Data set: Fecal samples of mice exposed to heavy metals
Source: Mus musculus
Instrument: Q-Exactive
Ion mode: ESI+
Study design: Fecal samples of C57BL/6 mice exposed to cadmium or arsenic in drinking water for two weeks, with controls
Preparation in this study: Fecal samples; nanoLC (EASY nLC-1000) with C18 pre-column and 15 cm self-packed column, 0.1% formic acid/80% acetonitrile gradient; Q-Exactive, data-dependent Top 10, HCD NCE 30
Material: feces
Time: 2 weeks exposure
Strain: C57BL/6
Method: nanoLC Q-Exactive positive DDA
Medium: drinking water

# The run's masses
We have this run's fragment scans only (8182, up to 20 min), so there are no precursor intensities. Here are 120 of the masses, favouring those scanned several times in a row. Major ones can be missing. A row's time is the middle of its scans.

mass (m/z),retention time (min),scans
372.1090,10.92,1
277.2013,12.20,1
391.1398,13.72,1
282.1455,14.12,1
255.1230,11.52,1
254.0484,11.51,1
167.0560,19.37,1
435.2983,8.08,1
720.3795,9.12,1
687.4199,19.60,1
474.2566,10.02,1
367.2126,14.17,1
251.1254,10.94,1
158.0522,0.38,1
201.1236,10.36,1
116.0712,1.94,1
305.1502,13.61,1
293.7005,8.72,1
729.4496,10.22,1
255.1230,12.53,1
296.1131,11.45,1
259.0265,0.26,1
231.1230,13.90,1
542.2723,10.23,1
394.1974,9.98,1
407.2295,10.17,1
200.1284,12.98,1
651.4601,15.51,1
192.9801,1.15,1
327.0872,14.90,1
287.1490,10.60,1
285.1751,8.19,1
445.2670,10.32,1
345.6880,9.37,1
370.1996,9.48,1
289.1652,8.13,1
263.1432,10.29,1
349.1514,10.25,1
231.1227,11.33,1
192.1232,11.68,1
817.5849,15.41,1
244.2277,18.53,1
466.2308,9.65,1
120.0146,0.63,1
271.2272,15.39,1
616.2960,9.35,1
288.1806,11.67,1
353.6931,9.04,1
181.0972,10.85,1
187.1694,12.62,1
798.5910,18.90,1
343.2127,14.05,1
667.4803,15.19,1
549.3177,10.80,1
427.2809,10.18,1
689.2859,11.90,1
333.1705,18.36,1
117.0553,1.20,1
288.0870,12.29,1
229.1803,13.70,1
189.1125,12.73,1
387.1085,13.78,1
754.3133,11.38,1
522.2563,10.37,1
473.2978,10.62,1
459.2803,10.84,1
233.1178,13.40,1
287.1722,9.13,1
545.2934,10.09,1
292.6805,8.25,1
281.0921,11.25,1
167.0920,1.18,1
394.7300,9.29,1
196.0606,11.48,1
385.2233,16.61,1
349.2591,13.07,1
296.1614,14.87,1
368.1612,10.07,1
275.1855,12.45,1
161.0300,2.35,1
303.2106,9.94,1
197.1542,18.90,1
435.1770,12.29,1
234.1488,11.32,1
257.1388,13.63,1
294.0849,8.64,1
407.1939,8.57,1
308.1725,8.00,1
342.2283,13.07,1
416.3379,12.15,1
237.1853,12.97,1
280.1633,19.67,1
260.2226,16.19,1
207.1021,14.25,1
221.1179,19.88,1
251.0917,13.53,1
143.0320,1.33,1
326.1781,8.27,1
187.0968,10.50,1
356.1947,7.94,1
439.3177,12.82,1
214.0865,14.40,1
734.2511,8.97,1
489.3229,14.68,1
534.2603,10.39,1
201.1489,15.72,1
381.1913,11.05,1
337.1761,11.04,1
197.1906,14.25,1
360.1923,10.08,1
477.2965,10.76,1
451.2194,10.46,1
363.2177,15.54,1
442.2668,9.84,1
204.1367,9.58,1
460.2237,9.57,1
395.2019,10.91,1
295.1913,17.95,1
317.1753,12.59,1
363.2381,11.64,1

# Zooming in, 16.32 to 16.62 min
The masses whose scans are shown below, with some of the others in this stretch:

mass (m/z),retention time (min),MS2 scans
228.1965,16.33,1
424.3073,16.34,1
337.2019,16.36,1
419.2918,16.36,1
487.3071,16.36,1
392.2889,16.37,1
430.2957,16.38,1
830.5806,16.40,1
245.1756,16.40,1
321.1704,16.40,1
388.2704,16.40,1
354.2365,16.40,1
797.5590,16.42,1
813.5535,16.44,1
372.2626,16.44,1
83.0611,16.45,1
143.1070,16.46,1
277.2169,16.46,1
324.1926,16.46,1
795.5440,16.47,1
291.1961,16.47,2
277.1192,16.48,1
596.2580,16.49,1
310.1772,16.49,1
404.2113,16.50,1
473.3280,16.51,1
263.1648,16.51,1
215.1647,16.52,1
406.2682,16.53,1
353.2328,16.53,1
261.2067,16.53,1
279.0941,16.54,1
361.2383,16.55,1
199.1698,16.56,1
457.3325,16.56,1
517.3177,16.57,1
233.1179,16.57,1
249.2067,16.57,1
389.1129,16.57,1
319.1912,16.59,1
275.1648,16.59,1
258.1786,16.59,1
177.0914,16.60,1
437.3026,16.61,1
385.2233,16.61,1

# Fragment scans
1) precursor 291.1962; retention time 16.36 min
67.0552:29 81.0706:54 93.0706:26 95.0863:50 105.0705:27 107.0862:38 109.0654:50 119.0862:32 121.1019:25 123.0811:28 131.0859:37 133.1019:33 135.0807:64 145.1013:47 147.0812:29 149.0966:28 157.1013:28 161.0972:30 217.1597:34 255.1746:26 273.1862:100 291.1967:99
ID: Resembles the [M+H-2H2O]+ spectrum of FA 18:2;O3 (m/z 293.2111); the precursor differs by -H2. Ion formula C18H27O3+. The formula is firmer than the structure.
Annotated peaks:
291.1967: C18H27O3+ precursor
273.1862: C18H25O2+
255.1746: C18H23O+
161.0972: C11H13O+
157.1013: C12H13+
149.0966: C10H13O+
147.0812: C10H11O+
145.1013: C11H13+
135.0807: C9H11O+
133.1019: C10H13+
131.0859: C10H11+
123.0811: C8H11O+
121.1019: C9H13+
119.0862: C9H11+
109.0654: C7H9O+
107.0862: C8H11+
105.0705: C8H9+
95.0863: C7H11+
93.0706: C7H9+
81.0706: C6H9+
67.0552: C5H7+

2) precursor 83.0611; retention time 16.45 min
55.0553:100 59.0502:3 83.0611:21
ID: Likely formula C4H6N2 ([M+H]+, ion C4H7N2+).

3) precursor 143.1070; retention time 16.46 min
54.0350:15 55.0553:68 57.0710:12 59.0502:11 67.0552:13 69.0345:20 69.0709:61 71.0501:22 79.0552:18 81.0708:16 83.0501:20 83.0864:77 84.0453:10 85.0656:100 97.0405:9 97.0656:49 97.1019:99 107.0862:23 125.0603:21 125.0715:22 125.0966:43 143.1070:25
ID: Likely formula C8H14O2 ([M+H]+, ion C8H15O2+).
Annotated peaks:
143.1070: C8H15O2+ precursor
125.0966: C8H13O+
107.0862: C8H11+
97.1019: C7H13+
97.0656: C6H9O+
85.0656: C5H9O+
83.0864: C6H11+
83.0501: C5H7O+
81.0708: C6H9+
79.0552: C6H7+
71.0501: C4H7O+
69.0709: C5H9+
69.0345: C4H5O+
67.0552: C5H7+
59.0502: C3H7O+
57.0710: C4H9+
55.0553: C4H7+

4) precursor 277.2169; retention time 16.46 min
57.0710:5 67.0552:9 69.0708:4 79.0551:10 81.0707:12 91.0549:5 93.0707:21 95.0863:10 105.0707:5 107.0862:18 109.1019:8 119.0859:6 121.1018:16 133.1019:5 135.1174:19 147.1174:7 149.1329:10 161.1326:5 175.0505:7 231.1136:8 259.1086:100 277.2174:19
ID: Ion formula C18H29O2+; adduct and structure open.

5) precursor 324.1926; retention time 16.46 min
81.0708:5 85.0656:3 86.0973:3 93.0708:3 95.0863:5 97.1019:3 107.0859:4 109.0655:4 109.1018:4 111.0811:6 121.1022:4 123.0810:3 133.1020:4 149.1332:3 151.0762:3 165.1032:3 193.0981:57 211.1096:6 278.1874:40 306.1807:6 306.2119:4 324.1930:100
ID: Likely formula C16H25N3O4 ([M+H]+, ion C16H26N3O4+).
Annotated peaks:
324.1930: C16H26N3O4+ precursor
278.1874: C15H24N3O2+
211.1096: C10H15N2O3+
193.0981: C10H13N2O2+
165.1032: C9H13N2O+
151.0762: C9H11O2+
149.1332: C11H17+
133.1020: C10H13+
123.0810: C8H11O+
121.1022: C9H13+
111.0811: C7H11O+
109.1018: C8H13+
109.0655: C7H9O+
107.0859: C8H11+
97.1019: C7H13+
95.0863: C7H11+
93.0708: C7H9+
86.0973: C5H12N+
85.0656: C5H9O+
81.0708: C6H9+

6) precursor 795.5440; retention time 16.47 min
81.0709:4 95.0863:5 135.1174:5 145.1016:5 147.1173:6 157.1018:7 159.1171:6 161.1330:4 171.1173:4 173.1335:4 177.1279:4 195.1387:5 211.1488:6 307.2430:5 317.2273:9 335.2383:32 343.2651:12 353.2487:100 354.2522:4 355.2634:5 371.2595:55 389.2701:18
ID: Tentative composition C48H75O9+. This ion alone may not settle the call.
Annotated peaks:
389.2701: C24H37O4+
371.2595: C24H35O3+
353.2487: C24H33O2+
343.2651: C23H35O2+
335.2383: C24H31O+
317.2273: C24H29+
307.2430: C23H31+
211.1488: C16H19+
195.1387: C12H19O2+
177.1279: C12H17O+
173.1335: C13H17+
171.1173: C13H15+
161.1330: C12H17+
159.1171: C12H15+
157.1018: C12H13+
147.1173: C11H15+
145.1016: C11H13+
135.1174: C10H15+
95.0863: C7H11+
81.0709: C6H9+

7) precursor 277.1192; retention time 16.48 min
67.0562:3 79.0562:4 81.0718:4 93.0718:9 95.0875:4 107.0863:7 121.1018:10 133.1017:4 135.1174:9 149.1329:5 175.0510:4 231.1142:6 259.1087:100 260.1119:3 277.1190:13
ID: Tentative composition C14H17N2O4+.
Annotated peaks:
277.1190: C14H17N2O4+ precursor
259.1087: C14H15N2O3+
231.1142: C13H15N2O2+
175.0510: C9H7N2O2+
149.1329: C11H17+
135.1174: C10H15+
121.1018: C9H13+
107.0863: C8H11+

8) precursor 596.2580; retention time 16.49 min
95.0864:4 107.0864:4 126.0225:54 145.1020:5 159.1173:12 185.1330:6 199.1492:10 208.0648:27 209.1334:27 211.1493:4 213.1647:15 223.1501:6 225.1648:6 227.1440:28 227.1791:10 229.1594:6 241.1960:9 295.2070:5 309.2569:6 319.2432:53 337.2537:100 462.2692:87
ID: [M+H]+ of C26H45NO10S2; a weak lead is 3-Sulfocholyltaurine, CC(CCC(=O)NCCS(=O)(=O)O)C1CCC2C3C(O)CC4CC(OS(=O)(=O)O)CCC4(C)C3CC(O)C12C or something close to it.
Candidates for C26H45NO10S2 [M+H]+, with the chance of each:
3-Sulfocholyltaurine, CC(CCC(=O)NCCS(=O)(=O)O)C1CCC2C3C(O)CC4CC(OS(=O)(=O)O)CCC4(C)C3CC(O)C12C, p=40%
CC(CCC(=O)NCCS(=O)(=O)O)C1CCC2C3C(OS(=O)(=O)O)CC4CC(O)CCC4(C)C3CC(O)C12C, p=13%
CC(CCC(=O)NCCS(=O)(=O)O)C1CCC2C3C(OS(=O)(=O)O)C(O)C4CC(O)CCC4(C)C3CCC12C, p=6%
other, p=41%
Annotated peaks:
337.2537: C24H33O+
319.2432: C24H31+
295.2070: C21H27O+
241.1960: C18H25+
229.1594: C16H21O+
227.1440: C16H19O+
225.1648: C17H21+
223.1501: C17H19+
213.1647: C16H21+
211.1493: C16H19+
209.1334: C16H17+
208.0648: C7H14NO4S+
199.1492: C15H19+
185.1330: C14H17+
159.1173: C12H15+
145.1020: C11H13+
126.0225: C2H8NO3S+
95.0864: C7H11+

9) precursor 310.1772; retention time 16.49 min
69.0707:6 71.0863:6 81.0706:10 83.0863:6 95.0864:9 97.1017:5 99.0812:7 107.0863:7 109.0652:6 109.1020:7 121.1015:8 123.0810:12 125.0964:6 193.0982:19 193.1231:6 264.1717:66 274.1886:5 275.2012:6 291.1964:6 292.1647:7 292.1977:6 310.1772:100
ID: Likely formula C15H23N3O4 ([M+H]+, ion C15H24N3O4+).
Candidates for C15H23N3O4 [M+H]+, with the chance of each:
NC(=O)c1noc(C(CCCC2CCCCC2)CC(=O)O)n1, p=13%
CC1Cc2noc(=O)n2C2C(CCC(N)C(=O)O)CCCC12, p=5%
other, p=82%
Annotated peaks:
310.1772: C15H24N3O4+ precursor
264.1717: C14H22N3O2+
193.1231: C12H17O2+
193.0982: C10H13N2O2+
125.0964: C8H13O+
123.0810: C8H11O+
121.1015: C9H13+
109.1020: C8H13+
109.0652: C7H9O+
107.0863: C8H11+
99.0812: C6H11O+
97.1017: C7H13+
95.0864: C7H11+
83.0863: C6H11+
81.0706: C6H9+
71.0863: C5H11+
69.0707: C5H9+

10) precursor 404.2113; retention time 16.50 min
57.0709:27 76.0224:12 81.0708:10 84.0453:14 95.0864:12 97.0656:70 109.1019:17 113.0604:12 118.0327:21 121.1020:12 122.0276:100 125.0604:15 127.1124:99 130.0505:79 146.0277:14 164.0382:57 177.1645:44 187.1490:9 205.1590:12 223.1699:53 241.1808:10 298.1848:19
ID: Likely formula C19H33NO6S ([M+H]+, ion C19H34NO6S+).
Annotated peaks:
298.1848: C16H28NO2S+
241.1808: C14H25O3+
223.1699: C14H23O2+
205.1590: C14H21O+
187.1490: C14H19+
177.1645: C13H21+
164.0382: C5H10NO3S+
146.0277: C5H8NO2S+
130.0505: C5H8NO3+
127.1124: C8H15O+
125.0604: C7H9O2+
122.0276: C3H8NO2S+
121.1020: C9H13+
118.0327: C4H8NOS+
113.0604: C6H9O2+
109.1019: C8H13+
97.0656: C6H9O+
95.0864: C7H11+
84.0453: C4H6NO+
81.0708: C6H9+
76.0224: C2H6NS+
57.0709: C4H9+

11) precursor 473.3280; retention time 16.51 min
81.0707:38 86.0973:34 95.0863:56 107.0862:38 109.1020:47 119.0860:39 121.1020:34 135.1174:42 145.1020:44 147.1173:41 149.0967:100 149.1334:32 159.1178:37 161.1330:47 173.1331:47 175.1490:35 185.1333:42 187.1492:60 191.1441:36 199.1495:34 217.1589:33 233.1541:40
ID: Fragments with one fitting formula: 173.1331 C13H17+, 161.1330 C12H17+, 159.1178 C12H15+, 149.1334 C11H17+, 149.0967 C10H13O+, 147.1173 C11H15+, 145.1020 C11H13+, 135.1174 C10H15+, 121.1020 C9H13+, 119.0860 C9H11+, 109.1020 C8H13+, 107.0862 C8H11+, 95.0863 C7H11+, 86.0973 C5H12N+, 81.0707 C6H9+. Often a marker: 86.0973 (leucine or isoleucine immonium); isomers are possible.

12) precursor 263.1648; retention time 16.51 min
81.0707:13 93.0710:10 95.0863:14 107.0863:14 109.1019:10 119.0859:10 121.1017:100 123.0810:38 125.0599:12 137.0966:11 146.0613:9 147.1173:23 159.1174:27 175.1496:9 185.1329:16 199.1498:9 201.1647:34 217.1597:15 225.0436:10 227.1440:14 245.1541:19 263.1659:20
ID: Ion formula C16H23O3+; adduct and structure open.
Annotated peaks:
263.1659: C16H23O3+ precursor
245.1541: C16H21O2+
227.1440: C16H19O+
217.1597: C15H21O+
201.1647: C15H21+
199.1498: C15H19+
185.1329: C14H17+
175.1496: C13H19+
159.1174: C12H15+
147.1173: C11H15+
137.0966: C9H13O+
125.0599: C7H9O2+
123.0810: C8H11O+
121.1017: C9H13+
119.0859: C9H11+
109.1019: C8H13+
107.0863: C8H11+
95.0863: C7H11+
93.0710: C7H9+
81.0707: C6H9+

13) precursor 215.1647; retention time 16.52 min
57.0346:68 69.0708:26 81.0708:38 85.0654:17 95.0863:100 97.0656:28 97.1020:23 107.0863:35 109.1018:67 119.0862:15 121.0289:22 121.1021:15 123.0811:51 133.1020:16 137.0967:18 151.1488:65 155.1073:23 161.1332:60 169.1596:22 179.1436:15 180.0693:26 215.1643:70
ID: Likely formula C12H22O3 ([M+H]+, ion C12H23O3+).
Annotated peaks:
215.1643: C12H23O3+ precursor
179.1436: C12H19O+
169.1596: C11H21O+
161.1332: C12H17+
155.1073: C9H15O2+
151.1488: C11H19+
137.0967: C9H13O+
133.1020: C10H13+
121.1021: C9H13+
119.0862: C9H11+
109.1018: C8H13+
107.0863: C8H11+
97.1020: C7H13+
97.0656: C6H9O+
95.0863: C7H11+
85.0654: C5H9O+
81.0708: C6H9+
69.0708: C5H9+
57.0346: C3H5O+

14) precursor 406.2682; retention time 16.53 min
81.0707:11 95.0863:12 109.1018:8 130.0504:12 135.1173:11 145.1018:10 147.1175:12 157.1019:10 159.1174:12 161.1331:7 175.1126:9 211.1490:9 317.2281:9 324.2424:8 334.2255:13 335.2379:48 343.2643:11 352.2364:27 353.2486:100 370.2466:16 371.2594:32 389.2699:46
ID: Tentative composition C24H37O5+. What was isolated is the M+1 isotope of that ion.

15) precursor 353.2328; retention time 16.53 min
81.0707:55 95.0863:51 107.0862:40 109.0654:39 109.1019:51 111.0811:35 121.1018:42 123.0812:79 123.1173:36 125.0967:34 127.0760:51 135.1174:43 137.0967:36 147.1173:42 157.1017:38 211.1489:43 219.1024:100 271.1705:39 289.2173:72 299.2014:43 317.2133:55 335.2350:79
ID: Likely formula C20H32O5 ([M+H]+, ion C20H33O5+).
Annotated peaks:
317.2133: C20H29O3+
299.2014: C20H27O2+
289.2173: C19H29O2+
271.1705: C18H23O2+
157.1017: C12H13+
147.1173: C11H15+
137.0967: C9H13O+
135.1174: C10H15+
127.0760: C7H11O2+
125.0967: C8H13O+
123.1173: C9H15+
123.0812: C8H11O+
121.1018: C9H13+
111.0811: C7H11O+
109.1019: C8H13+
109.0654: C7H9O+
107.0862: C8H11+
95.0863: C7H11+
81.0707: C6H9+

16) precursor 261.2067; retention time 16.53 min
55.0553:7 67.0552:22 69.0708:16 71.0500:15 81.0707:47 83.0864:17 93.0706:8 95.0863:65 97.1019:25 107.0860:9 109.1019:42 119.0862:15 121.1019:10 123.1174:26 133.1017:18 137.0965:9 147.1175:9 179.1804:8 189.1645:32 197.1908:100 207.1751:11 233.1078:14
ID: Likely formula C14H28O4 ([M+H]+, ion C14H29O4+).
Candidates for C14H28O4 [M+H]+, with the chance of each:
2,14-dihydroxytetradecanoic acid, O=C(O)C(O)CCCCCCCCCCCCO, p=43%
other, p=57%
Annotated peaks:
207.1751: C14H23O+
197.1908: C13H25O+
189.1645: C14H21+
179.1804: C13H23+
147.1175: C11H15+
137.0965: C9H13O+
133.1017: C10H13+
123.1174: C9H15+
121.1019: C9H13+
119.0862: C9H11+
109.1019: C8H13+
107.0860: C8H11+
97.1019: C7H13+
95.0863: C7H11+
93.0706: C7H9+
83.0864: C6H11+
81.0707: C6H9+
71.0500: C4H7O+
69.0708: C5H9+
67.0552: C5H7+
55.0553: C4H7+

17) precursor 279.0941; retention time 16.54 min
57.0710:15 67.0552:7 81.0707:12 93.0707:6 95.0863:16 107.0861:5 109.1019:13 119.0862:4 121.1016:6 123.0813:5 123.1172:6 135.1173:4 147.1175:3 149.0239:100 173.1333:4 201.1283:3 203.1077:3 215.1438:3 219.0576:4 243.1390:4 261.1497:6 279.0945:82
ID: Fragments with one fitting formula: 95.0863 C7H11+, 93.0707 C7H9+, 81.0707 C6H9+, 67.0552 C5H7+.

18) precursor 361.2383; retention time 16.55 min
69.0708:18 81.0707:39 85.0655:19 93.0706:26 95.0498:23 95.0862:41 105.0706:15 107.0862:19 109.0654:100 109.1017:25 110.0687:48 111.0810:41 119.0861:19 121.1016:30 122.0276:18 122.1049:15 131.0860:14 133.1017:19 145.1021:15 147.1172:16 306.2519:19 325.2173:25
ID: Likely formula C22H32O4 ([M+H]+, ion C22H33O4+).
Annotated peaks:
325.2173: C22H29O2+
147.1172: C11H15+
145.1021: C11H13+
133.1017: C10H13+
131.0860: C10H11+
121.1016: C9H13+
119.0861: C9H11+
111.0810: C7H11O+
109.1017: C8H13+
109.0654: C7H9O+
107.0862: C8H11+
105.0706: C8H9+
95.0862: C7H11+
95.0498: C6H7O+
93.0706: C7H9+
85.0655: C5H9O+
81.0707: C6H9+
69.0708: C5H9+

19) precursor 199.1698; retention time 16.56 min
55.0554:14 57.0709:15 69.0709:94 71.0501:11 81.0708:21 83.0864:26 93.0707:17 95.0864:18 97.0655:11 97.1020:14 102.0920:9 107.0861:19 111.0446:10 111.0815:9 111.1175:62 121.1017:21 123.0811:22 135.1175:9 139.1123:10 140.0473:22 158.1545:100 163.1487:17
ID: Likely formula C12H22O2 ([M+H]+, ion C12H23O2+).
Candidates for C12H22O2 [M+H]+, with the chance of each:
5-Dodecanolide, CCCCCCCC1CCCC(=O)O1, p=27%
oct-7-enyl butanoate, C=CCCCCCCOC(=O)CCC, p=9%
oct-7-enyl 2-methylpropanoate, C=CCCCCCCOC(=O)C(C)C, p=7%
[(2S)-6-methylhept-5-en-2-yl] butanoate, CCCC(=O)OC(C)CCC=C(C)C, p=4%
other, p=53%
Annotated peaks:
163.1487: C12H19+
139.1123: C9H15O+
135.1175: C10H15+
121.1017: C9H13+
111.1175: C8H15+
111.0815: C7H11O+
107.0861: C8H11+
97.1020: C7H13+
97.0655: C6H9O+
95.0864: C7H11+
93.0707: C7H9+
83.0864: C6H11+
81.0708: C6H9+
71.0501: C4H7O+
69.0709: C5H9+
57.0709: C4H9+
55.0554: C4H7+

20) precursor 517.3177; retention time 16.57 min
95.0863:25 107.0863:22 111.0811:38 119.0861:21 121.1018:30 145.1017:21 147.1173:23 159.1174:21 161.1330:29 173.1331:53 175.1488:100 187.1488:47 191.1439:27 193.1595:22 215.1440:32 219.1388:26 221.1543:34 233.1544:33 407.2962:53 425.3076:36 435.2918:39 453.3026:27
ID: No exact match. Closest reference: ilexgeninA, CC1CCC2(C(=O)O)CCC3(C)C(=CCC4C5(C)CCC(O)C(C)(C(=O)O)C5CCC43C)C2C1(C)O ([M+H]+ 503.3367), shifted by +13.9793 (+O -H2). Likely C30H44O7, observed as [M+H]+. The scaffold is a hypothesis.
Annotated peaks:
453.3026: C29H41O4+
435.2918: C29H39O3+
407.2962: C28H39O2+
233.1544: C15H21O2+
221.1543: C14H21O2+
219.1388: C14H19O2+
215.1440: C15H19O+
193.1595: C13H21O+
191.1439: C13H19O+
187.1488: C14H19+
175.1488: C13H19+
173.1331: C13H17+
161.1330: C12H17+
159.1174: C12H15+
147.1173: C11H15+
145.1017: C11H13+
121.1018: C9H13+
119.0861: C9H11+
107.0863: C8H11+
95.0863: C7H11+

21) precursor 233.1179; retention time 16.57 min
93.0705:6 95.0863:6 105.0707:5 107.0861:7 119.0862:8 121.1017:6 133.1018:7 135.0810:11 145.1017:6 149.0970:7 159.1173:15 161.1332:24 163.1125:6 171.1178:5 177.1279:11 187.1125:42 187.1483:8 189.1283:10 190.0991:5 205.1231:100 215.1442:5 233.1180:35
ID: Ion formula C14H17O3+; adduct and structure open.
Annotated peaks:
233.1180: C14H17O3+ precursor
205.1231: C13H17O2+
189.1283: C13H17O+
187.1125: C13H15O+
177.1279: C12H17O+
171.1178: C13H15+
163.1125: C11H15O+
161.1332: C12H17+
159.1173: C12H15+
149.0970: C10H13O+
145.1017: C11H13+
135.0810: C9H11O+
133.1018: C10H13+
121.1017: C9H13+
119.0862: C9H11+
107.0861: C8H11+
105.0707: C8H9+
95.0863: C7H11+
93.0705: C7H9+

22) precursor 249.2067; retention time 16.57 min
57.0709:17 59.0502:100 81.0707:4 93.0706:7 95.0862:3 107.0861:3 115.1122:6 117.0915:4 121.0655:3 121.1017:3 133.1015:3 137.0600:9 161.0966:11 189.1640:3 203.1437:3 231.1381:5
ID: Likely formula C13H28O4 ([M+H]+, ion C13H29O4+).
Candidates for C13H28O4 [M+H]+, with the chance of each:
2-[2-(2-butoxypropoxy)propoxy]propan-1-ol, CCCCOC(C)COC(C)COC(C)CO, p=6%
3-[3-(3-butoxypropoxy)propoxy]propan-1-ol, CCCCOCCCOCCCOCCCO, p=6%
other, p=88%
Annotated peaks:
115.1122: C7H15O+
93.0706: C7H9+
59.0502: C3H7O+
57.0709: C4H9+

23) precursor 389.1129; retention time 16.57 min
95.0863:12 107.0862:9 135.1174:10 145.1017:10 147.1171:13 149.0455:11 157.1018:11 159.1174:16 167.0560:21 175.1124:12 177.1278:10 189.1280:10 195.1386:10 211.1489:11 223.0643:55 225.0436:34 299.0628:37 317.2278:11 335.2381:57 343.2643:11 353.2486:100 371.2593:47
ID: Fragments with one fitting formula: 159.1174 C12H15+, 157.1018 C12H13+, 149.0455 C5H9O5+, 147.1171 C11H15+, 145.1017 C11H13+, 135.1174 C10H15+, 107.0862 C8H11+, 95.0863 C7H11+.

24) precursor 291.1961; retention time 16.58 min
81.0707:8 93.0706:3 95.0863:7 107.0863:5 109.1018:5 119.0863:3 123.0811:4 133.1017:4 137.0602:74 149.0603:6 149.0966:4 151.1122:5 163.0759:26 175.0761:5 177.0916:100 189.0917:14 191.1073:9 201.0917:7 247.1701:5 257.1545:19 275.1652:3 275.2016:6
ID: Likely formula C18H26O3 ([M+H]+, ion C18H27O3+).
Annotated peaks:
257.1545: C17H21O2+
247.1701: C16H23O2+
191.1073: C12H15O2+
189.0917: C12H13O2+
177.0916: C11H13O2+
175.0761: C11H11O2+
163.0759: C10H11O2+
151.1122: C10H15O+
149.0603: C9H9O2+
137.0602: C8H9O2+
109.1018: C8H13+
107.0863: C8H11+
95.0863: C7H11+
81.0707: C6H9+

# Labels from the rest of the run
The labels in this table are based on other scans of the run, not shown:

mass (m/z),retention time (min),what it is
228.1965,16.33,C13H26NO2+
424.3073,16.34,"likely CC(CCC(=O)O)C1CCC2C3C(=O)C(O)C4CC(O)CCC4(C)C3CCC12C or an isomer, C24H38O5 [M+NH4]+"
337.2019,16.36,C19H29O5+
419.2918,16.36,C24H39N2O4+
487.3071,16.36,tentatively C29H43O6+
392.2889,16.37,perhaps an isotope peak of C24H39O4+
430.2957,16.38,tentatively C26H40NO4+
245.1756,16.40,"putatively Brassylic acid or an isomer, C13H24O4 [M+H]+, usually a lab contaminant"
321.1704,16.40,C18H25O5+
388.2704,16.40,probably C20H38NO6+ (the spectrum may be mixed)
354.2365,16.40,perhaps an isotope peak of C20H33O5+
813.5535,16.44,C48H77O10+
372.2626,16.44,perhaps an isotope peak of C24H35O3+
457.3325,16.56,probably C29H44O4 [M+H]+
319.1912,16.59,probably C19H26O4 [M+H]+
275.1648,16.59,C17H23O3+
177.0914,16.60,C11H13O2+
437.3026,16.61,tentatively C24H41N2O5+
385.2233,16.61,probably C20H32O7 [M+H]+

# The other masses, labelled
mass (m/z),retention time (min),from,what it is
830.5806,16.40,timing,probably [2M+NH4]+ of the molecule that gives 424.3073 (C24H38O5)
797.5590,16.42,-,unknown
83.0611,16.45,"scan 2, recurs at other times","probably C4H6N2 [M+H]+ (perhaps background, or a peak's tail)"
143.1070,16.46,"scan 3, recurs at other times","probably C8H14O2 [M+H]+ (perhaps background, or a peak's tail)"
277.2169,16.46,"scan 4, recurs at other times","probably C18H29O2+ (perhaps background, or a peak's tail)"
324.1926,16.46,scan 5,probably C16H25N3O4 [M+H]+
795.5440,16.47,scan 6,tentatively C48H75O9+
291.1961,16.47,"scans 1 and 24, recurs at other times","probably C18H26O3 [M+H]+ (perhaps background, or a peak's tail)"
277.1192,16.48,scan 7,tentatively C14H17N2O4+
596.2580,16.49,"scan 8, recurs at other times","tentatively 3-Sulfocholyltaurine or an isomer, C26H45NO10S2 [M+H]+ (perhaps background, or a peak's tail)"
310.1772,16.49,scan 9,probably C15H23N3O4 [M+H]+
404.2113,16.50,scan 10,probably C19H33NO6S [M+H]+
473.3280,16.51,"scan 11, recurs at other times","unknown (perhaps background, or a peak's tail)"
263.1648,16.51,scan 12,C16H23O3+
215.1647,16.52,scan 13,probably C12H22O3 [M+H]+
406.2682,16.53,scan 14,perhaps an isotope peak of C24H37O5+
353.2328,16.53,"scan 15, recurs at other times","probably C20H32O5 [M+H]+ (perhaps background, or a peak's tail)"
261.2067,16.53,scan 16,probably C14H28O4 [M+H]+
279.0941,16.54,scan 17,unknown
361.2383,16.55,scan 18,probably C22H32O4 [M+H]+
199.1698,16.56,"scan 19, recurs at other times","probably C12H22O2 [M+H]+ (perhaps background, or a peak's tail)"
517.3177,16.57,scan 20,probably C30H44O7 [M+H]+
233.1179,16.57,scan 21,C14H17O3+
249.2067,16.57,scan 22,probably C13H28O4 [M+H]+
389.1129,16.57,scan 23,unknown
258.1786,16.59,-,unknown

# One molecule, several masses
- At 16.34 min, 2 masses probably come from one molecule, likely CC(CCC(=O)O)C1CCC2C3C(=O)C(O)C4CC(O)CCC4(C)C3CCC12C or an isomer (C24H38O5): 424.3073 [M+NH4]+ and 830.5806 [2M+NH4]+.